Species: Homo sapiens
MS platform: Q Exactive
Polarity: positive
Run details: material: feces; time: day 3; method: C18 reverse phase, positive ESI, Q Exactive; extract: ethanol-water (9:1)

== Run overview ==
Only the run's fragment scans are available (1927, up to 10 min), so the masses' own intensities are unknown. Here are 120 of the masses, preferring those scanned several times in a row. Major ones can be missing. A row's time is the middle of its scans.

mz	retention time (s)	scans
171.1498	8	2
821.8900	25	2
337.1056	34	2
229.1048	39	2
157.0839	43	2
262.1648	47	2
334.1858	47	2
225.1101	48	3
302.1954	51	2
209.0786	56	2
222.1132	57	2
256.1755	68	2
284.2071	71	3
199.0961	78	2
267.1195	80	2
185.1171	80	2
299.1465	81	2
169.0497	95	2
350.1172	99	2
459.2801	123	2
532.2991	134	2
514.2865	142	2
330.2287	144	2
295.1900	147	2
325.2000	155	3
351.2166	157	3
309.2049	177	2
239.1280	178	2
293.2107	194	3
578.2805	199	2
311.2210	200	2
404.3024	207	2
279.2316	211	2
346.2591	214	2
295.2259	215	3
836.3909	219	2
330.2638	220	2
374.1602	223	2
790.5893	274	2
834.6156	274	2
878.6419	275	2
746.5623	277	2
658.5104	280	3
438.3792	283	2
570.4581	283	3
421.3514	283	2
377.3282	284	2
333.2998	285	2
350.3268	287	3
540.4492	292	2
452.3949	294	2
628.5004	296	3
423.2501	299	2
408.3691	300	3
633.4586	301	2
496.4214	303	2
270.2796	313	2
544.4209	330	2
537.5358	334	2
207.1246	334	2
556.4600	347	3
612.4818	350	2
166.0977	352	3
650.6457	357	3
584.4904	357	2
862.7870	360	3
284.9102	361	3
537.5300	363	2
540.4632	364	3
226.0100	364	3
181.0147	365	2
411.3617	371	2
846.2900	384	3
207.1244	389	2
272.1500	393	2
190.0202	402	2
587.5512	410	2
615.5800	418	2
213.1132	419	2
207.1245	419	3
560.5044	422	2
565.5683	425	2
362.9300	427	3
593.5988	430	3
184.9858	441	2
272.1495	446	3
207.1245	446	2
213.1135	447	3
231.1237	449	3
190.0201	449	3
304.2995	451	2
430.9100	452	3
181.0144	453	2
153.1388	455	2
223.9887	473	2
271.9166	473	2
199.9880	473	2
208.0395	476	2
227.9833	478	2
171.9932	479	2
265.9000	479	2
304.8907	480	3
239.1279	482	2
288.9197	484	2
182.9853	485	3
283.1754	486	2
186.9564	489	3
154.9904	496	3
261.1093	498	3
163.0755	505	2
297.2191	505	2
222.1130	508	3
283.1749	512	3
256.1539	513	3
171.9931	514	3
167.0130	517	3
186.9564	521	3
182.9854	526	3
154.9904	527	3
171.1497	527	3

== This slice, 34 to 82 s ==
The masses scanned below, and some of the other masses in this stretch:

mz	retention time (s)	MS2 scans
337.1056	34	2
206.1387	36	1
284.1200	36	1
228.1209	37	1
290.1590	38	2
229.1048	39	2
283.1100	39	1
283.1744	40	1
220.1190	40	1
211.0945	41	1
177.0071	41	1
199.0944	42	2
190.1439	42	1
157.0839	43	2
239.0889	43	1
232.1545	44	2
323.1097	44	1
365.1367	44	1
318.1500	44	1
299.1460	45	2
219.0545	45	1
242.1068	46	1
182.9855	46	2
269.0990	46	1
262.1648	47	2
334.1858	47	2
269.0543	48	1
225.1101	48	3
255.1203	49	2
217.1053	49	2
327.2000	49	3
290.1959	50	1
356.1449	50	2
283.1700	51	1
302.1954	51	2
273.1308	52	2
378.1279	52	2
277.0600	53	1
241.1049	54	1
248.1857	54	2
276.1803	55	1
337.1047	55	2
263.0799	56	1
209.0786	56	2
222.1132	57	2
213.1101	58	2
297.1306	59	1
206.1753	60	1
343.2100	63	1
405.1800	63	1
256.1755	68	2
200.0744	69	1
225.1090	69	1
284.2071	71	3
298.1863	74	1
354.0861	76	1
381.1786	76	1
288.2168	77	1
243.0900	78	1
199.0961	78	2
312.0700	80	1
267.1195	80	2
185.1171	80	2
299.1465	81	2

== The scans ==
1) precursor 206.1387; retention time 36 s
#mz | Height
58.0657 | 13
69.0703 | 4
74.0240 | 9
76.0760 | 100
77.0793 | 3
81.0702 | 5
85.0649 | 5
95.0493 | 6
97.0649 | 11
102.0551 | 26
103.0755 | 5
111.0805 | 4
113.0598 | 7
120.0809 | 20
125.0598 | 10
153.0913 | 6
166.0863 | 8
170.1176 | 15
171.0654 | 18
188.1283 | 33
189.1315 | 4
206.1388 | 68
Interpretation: Formula C9H19NO4, ion [M+H]+. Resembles Dexpanthenol (CC(C)(CO)C(O)C(=O)NCCCO) but not peak for peak; possibly an isomer. Compound class: Fatty Acyls.
Peak assignments: m/z 58.0657 C3H8N+ loss of C6H12O4; m/z 69.0703 C5H9+ loss of C4H11NO4; m/z 74.0240 C2H4NO2+ loss of C7H16O2; m/z 76.0760 C3H10NO+ loss of C6H10O3; m/z 85.0649 C5H9O+ loss of C4H11NO3; m/z 95.0493 C6H7O+; m/z 102.0551 C4H8NO2+ loss of C5H12O2; m/z 103.0755 C5H11O2+ loss of C4H9NO2; m/z 113.0598 C6H9O2+; m/z 170.1176 C9H16NO2+ loss of 2 H2O; m/z 188.1283 C9H18NO3+ loss of H2O; m/z 206.1388 precursor

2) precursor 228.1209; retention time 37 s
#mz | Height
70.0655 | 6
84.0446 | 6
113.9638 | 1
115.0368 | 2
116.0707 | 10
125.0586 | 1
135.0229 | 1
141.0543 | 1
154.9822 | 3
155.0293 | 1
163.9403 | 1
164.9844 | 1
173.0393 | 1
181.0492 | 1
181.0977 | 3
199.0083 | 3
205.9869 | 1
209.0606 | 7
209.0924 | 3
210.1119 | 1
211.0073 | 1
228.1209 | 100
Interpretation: Elutes with scan 1, and together they fit one molecule, C9H19NO4, as [M+H]+ there and [M+Na]+ here. That would make the ion C9H19NNaO4+.
Peak assignments: m/z 70.0655 C4H8N+ loss of C5H11NaO4; m/z 84.0446 C4H6NO+; m/z 115.0368 C3H8NaO3+ loss of C6H11NO; m/z 116.0707 C5H10NO2+ loss of C4H9NaO2; m/z 141.0543 C7H9O3+; m/z 228.1209 precursor

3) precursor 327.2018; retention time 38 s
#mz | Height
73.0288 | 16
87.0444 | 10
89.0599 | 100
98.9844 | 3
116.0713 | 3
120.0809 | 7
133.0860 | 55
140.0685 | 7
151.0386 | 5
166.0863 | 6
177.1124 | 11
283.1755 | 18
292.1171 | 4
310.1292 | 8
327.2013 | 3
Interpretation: Tentatively heptaethylene glycol, OCCOCCOCCOCCOCCOCCOCCO (C14H30O8, [M+H]+). (p = 0.57).
Peak assignments: m/z 73.0288 C3H5O2+; m/z 87.0444 C4H7O2+; m/z 89.0599 C4H9O2+; m/z 133.0860 C6H13O3+ loss of C8H18O5; m/z 151.0386 C8H7O3+; m/z 177.1124 C8H17O4+ loss of C6H14O4; m/z 283.1755 C12H27O7+ loss of C2H4O; m/z 327.2013 precursor
Ranked candidates for C14H30O8 [M+H]+: heptaethylene glycol, OCCOCCOCCOCCOCCOCCOCCO: 0.57; not listed: 0.43

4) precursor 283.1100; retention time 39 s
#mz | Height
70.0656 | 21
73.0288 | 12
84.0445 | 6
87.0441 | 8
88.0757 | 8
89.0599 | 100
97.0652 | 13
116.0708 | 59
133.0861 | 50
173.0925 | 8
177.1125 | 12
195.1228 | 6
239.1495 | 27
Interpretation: Low-mass fragments fit 116.0708 C5H10NO2+, 97.0652 C6H9O+, 89.0599 C4H9O2+, 88.0757 C4H10NO+, 87.0441 C4H7O2+, 84.0445 C4H6NO+, 73.0288 C3H5O2+, 70.0656 C4H8N+. Often a marker: 89.0599 (polyethylene glycol unit), 70.0656 (proline immonium); isomers are possible. No formula scored well. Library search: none.

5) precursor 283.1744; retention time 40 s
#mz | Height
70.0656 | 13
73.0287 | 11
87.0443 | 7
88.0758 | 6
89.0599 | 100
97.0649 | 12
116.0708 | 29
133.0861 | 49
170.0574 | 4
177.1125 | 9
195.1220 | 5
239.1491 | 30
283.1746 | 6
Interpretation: Low-mass fragments fit 116.0708 C5H10NO2+, 89.0599 C4H9O2+, 88.0758 C4H10NO+, 87.0443 C4H7O2+, 73.0287 C3H5O2+, 70.0656 C4H8N+. Often a marker: 89.0599 (polyethylene glycol unit); isomers are possible. No formula scored well. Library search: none.

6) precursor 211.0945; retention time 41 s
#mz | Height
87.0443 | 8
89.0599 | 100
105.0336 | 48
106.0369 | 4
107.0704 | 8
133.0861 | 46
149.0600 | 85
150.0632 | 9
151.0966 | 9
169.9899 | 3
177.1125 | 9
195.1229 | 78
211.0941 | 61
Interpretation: Likely formula C9H16O4 ([M+Na]+, ion C9H16NaO4+). This ion alone may not settle the call. (p = 0.73).
Peak assignments: m/z 87.0443 C4H7O2+ loss of C5H9NaO2; m/z 89.0599 C4H9O2+ loss of C5H7NaO2; m/z 105.0336 C7H5O+; m/z 107.0704 C4H11O3+ loss of C5H5NaO; m/z 133.0861 C6H13O3+ loss of C3H3NaO; m/z 151.0966 C6H15O4+ loss of C3HNa; m/z 211.0941 precursor

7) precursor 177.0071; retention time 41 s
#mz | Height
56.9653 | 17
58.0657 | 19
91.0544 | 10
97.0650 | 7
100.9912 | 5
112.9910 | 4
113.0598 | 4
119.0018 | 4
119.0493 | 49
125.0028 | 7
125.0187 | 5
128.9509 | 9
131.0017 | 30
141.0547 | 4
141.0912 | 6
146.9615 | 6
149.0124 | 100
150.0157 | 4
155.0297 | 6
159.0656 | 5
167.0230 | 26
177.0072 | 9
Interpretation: Probably not a sample metabolite as such: calcium adduct ion, CaC4H9O5+. (p = 0.87)

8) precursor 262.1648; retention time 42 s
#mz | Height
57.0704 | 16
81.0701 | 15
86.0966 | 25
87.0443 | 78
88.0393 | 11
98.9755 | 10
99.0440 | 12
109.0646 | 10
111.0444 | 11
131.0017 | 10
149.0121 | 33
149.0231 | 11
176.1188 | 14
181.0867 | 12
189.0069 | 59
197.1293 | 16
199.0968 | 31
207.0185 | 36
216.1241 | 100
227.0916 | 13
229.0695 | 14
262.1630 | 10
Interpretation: Best ion formula, uncertain: C12H24NO5+. (p = 0.63).
Peak assignments: m/z 57.0704 C4H9+; m/z 81.0701 C6H9+ loss of C6H15NO5; m/z 87.0443 C4H7O2+ loss of C8H17NO3; m/z 99.0440 C5H7O2+ loss of C7H17NO3; m/z 109.0646 C7H9O+; m/z 111.0444 C6H7O2+; m/z 181.0867 C10H13O3+; m/z 199.0968 C10H15O4+; m/z 216.1241 C10H18NO4+ loss of C2H6O; m/z 262.1630 precursor

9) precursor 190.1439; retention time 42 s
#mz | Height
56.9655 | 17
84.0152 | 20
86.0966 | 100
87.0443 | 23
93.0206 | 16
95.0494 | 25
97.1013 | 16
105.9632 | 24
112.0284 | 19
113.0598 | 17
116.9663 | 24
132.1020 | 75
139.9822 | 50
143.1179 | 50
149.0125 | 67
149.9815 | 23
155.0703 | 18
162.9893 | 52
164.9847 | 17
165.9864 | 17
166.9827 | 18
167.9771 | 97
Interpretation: Best ion formula, uncertain: C9H20NO3+. Much of the strong signal is not assigned to this ion.

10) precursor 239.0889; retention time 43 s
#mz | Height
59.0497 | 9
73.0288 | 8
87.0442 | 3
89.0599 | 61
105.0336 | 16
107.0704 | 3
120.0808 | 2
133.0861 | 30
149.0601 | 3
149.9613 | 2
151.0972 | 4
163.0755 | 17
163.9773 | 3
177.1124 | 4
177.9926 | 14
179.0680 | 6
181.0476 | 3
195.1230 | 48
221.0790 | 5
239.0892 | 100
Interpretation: Best ion formula, uncertain: C10H16NaO5+. A better scan would help confirm this. (p = 0.76).
Peak assignments: m/z 59.0497 C3H7O+ loss of C7H9NaO4; m/z 73.0288 C3H5O2+ loss of C7H11NaO3; m/z 87.0442 C4H7O2+ loss of C6H9NaO3; m/z 89.0599 C4H9O2+ loss of C6H7NaO3; m/z 105.0336 C7H5O+; m/z 107.0704 C4H11O3+ loss of C6H5NaO2; m/z 133.0861 C6H13O3+ loss of C4H3NaO2; m/z 149.0601 C9H9O2+; m/z 151.0972 C6H15O4+ loss of C4HNaO; m/z 163.0755 C10H11O2+; m/z 179.0680 C8H12NaO3+ loss of C2H4O2; m/z 181.0476 C7H10NaO4+ loss of C3H6O; m/z 221.0790 C10H14NaO4+ loss of H2O; m/z 239.0892 precursor

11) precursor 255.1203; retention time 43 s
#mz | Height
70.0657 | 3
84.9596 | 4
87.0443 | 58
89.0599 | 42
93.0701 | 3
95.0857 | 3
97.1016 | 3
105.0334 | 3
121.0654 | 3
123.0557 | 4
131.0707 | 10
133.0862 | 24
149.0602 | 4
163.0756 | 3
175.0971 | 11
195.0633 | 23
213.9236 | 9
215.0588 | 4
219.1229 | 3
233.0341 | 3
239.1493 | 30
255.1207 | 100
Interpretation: Likely formula C11H20O5 ([M+Na]+, ion C11H20NaO5+). A better scan would help confirm this. (p = 0.76).
Peak assignments: m/z 87.0443 C4H7O2+ loss of C7H13NaO3; m/z 89.0599 C4H9O2+ loss of C7H11NaO3; m/z 93.0701 C7H9+; m/z 95.0857 C7H11+ loss of C4H9NaO5; m/z 97.1016 C7H13+ loss of C4H7NaO5; m/z 105.0334 C7H5O+; m/z 121.0654 C8H9O+; m/z 131.0707 C6H11O3+ loss of C5H9NaO2; m/z 133.0862 C6H13O3+ loss of C5H7NaO2; m/z 149.0602 C9H9O2+; m/z 163.0756 C10H11O2+; m/z 175.0971 C8H15O4+ loss of C3H5NaO; m/z 195.0633 C8H12NaO4+ loss of C3H8O; m/z 219.1229 C10H19O5+ loss of CHNa; m/z 255.1207 precursor

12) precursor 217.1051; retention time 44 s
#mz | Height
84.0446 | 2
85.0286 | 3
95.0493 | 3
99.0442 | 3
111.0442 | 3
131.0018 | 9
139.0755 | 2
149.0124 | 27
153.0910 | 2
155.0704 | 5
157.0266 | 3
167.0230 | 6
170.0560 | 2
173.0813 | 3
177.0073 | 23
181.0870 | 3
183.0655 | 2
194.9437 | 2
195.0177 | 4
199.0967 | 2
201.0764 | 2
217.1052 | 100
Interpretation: Best ion formula, uncertain: C9H14N4NaO+. A better scan would help confirm this.

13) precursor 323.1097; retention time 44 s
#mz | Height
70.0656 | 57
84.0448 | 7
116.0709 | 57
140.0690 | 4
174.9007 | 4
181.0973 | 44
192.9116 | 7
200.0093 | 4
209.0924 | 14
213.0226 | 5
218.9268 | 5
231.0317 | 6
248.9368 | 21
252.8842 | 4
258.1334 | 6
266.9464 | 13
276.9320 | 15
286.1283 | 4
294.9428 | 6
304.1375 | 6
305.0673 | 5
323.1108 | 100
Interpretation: Low-mass fragments fit 116.0709 C5H10NO2+, 84.0448 C4H6NO+, 70.0656 C4H8N+. Often a marker: 70.0656 (proline immonium); isomers are possible. No formula scored well. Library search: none.

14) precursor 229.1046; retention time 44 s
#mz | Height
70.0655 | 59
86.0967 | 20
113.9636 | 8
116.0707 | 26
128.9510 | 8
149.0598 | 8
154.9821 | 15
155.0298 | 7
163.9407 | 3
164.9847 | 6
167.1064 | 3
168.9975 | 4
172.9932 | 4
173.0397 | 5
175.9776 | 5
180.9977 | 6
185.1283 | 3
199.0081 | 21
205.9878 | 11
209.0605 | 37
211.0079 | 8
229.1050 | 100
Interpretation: Low-mass fragments fit 86.0967 C5H12N+, 70.0655 C4H8N+. Often a marker: 86.0967 (leucine or isoleucine immonium), 70.0655 (proline immonium); isomers are possible. No formula scored well. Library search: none.

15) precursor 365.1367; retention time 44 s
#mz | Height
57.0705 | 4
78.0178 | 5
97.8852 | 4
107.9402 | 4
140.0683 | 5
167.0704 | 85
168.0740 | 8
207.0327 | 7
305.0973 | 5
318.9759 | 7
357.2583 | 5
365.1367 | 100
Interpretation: Best ion formula, uncertain: C20H22NaO5+. This ion alone may not settle the call. (p = 0.87).
Peak assignments: m/z 57.0705 C4H9+; m/z 167.0704 C9H11O3+ loss of C11H11NaO2; m/z 365.1367 precursor

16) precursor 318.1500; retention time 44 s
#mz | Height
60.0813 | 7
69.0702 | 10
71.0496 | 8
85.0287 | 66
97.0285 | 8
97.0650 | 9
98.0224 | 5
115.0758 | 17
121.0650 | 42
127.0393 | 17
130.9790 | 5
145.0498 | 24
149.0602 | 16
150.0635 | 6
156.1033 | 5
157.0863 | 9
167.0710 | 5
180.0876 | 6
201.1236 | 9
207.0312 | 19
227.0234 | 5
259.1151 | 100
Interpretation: Low-mass fragments fit 157.0863 C8H13O3+, 127.0393 C6H7O3+, 115.0758 C6H11O2+, 97.0650 C6H9O+, 85.0287 C4H5O2+, 71.0496 C4H7O+, 69.0702 C5H9+, 60.0813 C3H10N+. Often a marker: 85.0287 (the acylcarnitine marker); isomers are possible. No formula scored well. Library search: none.

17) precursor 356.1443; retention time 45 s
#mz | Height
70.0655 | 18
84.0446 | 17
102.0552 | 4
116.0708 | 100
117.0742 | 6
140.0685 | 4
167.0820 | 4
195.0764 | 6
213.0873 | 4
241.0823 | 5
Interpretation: Likely formula C15H21N3O7 ([M+H]+, ion C15H22N3O7+). (p = 0.73).
Peak assignments: m/z 70.0655 C4H8N+; m/z 84.0446 C4H6NO+; m/z 116.0708 C5H10NO2+; m/z 167.0820 C8H11N2O2+ loss of C7H11NO5; m/z 195.0764 C9H11N2O3+ loss of C6H11NO4; m/z 213.0873 C9H13N2O4+ loss of C6H9NO3; m/z 241.0823 C10H13N2O5+ loss of C5H9NO2
Ranked candidates: Glu-Glu-Pro, NC(CCC(=O)O)C(=O)NC(CCC(=O)O)C(=O)N1CCCC1C(=O)O as [M+H-H2O]+: 0.18; O=C(O)CCC(NC(=O)C1CCC(=O)N1)C(=O)N1CCCC1C(=O)O as [M+H]+ (in silico): 0.13; not listed: 0.69

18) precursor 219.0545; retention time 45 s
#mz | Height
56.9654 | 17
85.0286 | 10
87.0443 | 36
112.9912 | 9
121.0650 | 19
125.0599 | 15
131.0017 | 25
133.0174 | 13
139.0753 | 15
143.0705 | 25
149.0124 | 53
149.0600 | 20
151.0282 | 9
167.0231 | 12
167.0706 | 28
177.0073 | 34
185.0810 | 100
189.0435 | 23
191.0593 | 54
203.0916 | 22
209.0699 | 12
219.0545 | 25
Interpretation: Probably not a sample metabolite as such: calcium adduct ion, CaC7H15O5+. A better scan would help confirm this. (p = 0.95)

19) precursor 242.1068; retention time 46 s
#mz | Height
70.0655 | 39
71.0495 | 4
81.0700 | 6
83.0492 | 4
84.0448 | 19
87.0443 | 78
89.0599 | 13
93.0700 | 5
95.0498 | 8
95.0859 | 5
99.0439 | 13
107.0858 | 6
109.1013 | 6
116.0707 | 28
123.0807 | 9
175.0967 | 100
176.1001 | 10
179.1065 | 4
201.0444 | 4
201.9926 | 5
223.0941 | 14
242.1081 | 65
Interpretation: Low-mass fragments fit 123.0807 C8H11O+, 109.1013 C8H13+, 107.0858 C8H11+, 95.0498 C6H7O+, 89.0599 C4H9O2+, 84.0448 C4H6NO+, 81.0700 C6H9+, 70.0655 C4H8N+. Often a marker: 84.0448 (glutamate or glutamine fragment), 70.0655 (proline immonium); isomers are possible. Tentative formulas, best first: C8H20NO5S+, score 0.44. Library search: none.

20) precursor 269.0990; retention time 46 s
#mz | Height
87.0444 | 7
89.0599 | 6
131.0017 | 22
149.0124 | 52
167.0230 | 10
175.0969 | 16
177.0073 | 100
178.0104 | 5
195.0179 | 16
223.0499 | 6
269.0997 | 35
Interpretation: Best ion formula, uncertain: C11H18NaO6+. A better scan would help confirm this. Much of the strong signal is not assigned to this ion.

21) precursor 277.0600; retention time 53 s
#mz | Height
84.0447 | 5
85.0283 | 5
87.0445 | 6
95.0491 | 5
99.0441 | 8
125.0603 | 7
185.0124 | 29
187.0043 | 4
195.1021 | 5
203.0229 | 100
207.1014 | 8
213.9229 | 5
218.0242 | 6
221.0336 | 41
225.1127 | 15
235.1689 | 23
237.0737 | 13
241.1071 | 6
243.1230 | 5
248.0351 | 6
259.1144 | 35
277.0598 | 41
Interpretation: Low-mass fragments fit 125.0603 C7H9O2+, 87.0445 C4H7O2+. No formula scored well. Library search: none.

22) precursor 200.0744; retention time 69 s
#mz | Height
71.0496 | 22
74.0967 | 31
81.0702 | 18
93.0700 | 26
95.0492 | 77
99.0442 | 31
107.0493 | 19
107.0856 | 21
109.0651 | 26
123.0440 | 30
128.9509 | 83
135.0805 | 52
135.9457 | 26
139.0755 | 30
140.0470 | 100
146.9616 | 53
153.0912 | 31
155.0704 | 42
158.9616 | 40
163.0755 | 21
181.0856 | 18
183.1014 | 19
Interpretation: Low-mass fragments fit 109.0651 C7H9O+, 107.0856 C8H11+, 93.0700 C7H9+, 81.0702 C6H9+, 74.0967 C4H12N+, 71.0496 C4H7O+. No formula scored well. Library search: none.

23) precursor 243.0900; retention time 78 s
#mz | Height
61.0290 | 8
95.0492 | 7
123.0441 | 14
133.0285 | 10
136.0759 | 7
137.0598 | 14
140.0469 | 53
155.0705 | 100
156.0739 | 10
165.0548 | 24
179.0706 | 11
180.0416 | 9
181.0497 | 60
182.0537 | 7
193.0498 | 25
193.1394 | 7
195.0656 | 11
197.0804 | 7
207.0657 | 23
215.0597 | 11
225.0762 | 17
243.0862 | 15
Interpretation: Losses from the precursor: C2H4 to 215.0597. Low-mass fragments fit 61.0290 C2H5O2+. No formula scored well. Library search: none.

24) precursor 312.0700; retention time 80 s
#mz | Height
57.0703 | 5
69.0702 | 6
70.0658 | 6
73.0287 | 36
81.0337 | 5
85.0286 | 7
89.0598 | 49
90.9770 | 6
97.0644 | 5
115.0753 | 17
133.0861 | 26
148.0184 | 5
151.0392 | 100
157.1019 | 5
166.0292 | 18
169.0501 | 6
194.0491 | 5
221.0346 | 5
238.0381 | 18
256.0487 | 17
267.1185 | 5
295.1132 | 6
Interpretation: Low-mass fragments fit 89.0598 C4H9O2+, 85.0286 C4H5O2+, 73.0287 C3H5O2+, 70.0658 C4H8N+, 69.0702 C5H9+. Often a marker: 89.0598 (polyethylene glycol unit); isomers are possible. Tentative formulas, best first: C13H14NO8+, score 0.16; C11H15NNaO8+, score 0.09. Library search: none.

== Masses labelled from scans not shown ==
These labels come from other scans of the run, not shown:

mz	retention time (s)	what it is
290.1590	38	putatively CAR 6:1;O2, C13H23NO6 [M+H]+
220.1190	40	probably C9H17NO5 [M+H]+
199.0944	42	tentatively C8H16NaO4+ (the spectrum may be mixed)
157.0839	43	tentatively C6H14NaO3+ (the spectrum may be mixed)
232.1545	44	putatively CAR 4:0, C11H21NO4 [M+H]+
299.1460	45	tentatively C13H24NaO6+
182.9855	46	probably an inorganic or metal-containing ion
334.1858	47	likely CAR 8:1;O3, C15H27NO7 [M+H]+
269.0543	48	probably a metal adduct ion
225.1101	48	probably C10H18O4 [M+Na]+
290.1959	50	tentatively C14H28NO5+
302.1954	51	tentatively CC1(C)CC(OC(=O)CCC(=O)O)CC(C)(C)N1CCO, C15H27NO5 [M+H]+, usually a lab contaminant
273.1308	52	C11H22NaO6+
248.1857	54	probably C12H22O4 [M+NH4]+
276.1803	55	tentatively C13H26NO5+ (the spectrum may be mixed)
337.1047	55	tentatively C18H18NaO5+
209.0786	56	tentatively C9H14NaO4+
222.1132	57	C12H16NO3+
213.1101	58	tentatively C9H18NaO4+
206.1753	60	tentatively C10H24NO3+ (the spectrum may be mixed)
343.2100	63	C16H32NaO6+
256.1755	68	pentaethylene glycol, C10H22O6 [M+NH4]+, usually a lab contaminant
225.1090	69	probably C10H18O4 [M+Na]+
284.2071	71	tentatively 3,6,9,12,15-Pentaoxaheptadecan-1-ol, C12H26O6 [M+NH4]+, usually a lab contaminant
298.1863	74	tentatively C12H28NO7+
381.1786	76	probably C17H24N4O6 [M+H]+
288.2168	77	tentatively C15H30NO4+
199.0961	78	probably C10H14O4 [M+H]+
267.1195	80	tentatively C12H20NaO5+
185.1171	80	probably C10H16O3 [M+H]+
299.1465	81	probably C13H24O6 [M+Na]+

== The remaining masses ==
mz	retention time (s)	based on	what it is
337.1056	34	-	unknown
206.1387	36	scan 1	tentatively Dexpanthenol or an isomer, C9H19NO4 [M+H]+
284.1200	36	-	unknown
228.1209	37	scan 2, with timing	probably [M+Na]+ of the molecule that gives 206.1387 (tentatively Dexpanthenol or an isomer)
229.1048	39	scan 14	unknown
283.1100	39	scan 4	unknown
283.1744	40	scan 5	unknown
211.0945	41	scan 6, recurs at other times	probably C9H16O4 [M+Na]+ (perhaps background, or a peak's tail)
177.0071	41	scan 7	probably a calcium adduct ion
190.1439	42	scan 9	tentatively C9H20NO3+ (the spectrum may be mixed)
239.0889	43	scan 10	tentatively C10H16NaO5+
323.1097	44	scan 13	unknown
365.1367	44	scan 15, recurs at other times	tentatively C20H22NaO5+ (perhaps background, or a peak's tail)
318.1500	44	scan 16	unknown
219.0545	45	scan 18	probably a calcium adduct ion
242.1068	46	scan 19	unknown
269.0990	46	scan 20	tentatively C11H18NaO6+ (the spectrum may be mixed)
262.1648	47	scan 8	tentatively C12H24NO5+
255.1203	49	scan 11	probably C11H20O5 [M+Na]+
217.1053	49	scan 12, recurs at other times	tentatively C9H14N4NaO+ (perhaps background, or a peak's tail)
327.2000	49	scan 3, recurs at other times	tentatively heptaethylene glycol, C14H30O8 [M+H]+, usually a lab contaminant (perhaps background, or a peak's tail)
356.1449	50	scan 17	probably C15H21N3O7 [M+H]+
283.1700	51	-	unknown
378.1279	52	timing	probably [M+Na]+ of the molecule that gives 356.1449 (C15H21N3O7)
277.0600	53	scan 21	unknown
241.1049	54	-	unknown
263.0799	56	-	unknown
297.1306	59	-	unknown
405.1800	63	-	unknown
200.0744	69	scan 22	unknown
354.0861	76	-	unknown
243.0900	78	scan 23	unknown
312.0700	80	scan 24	unknown

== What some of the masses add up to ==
- At 36 s, 2 masses probably come from one molecule, tentatively Dexpanthenol or an isomer (C9H19NO4): 206.1387 [M+H]+ and 228.1209 [M+Na]+.
- At 50 s, 2 masses probably come from one molecule, C15H21N3O7: 356.1449 [M+H]+ and 378.1279 [M+Na]+.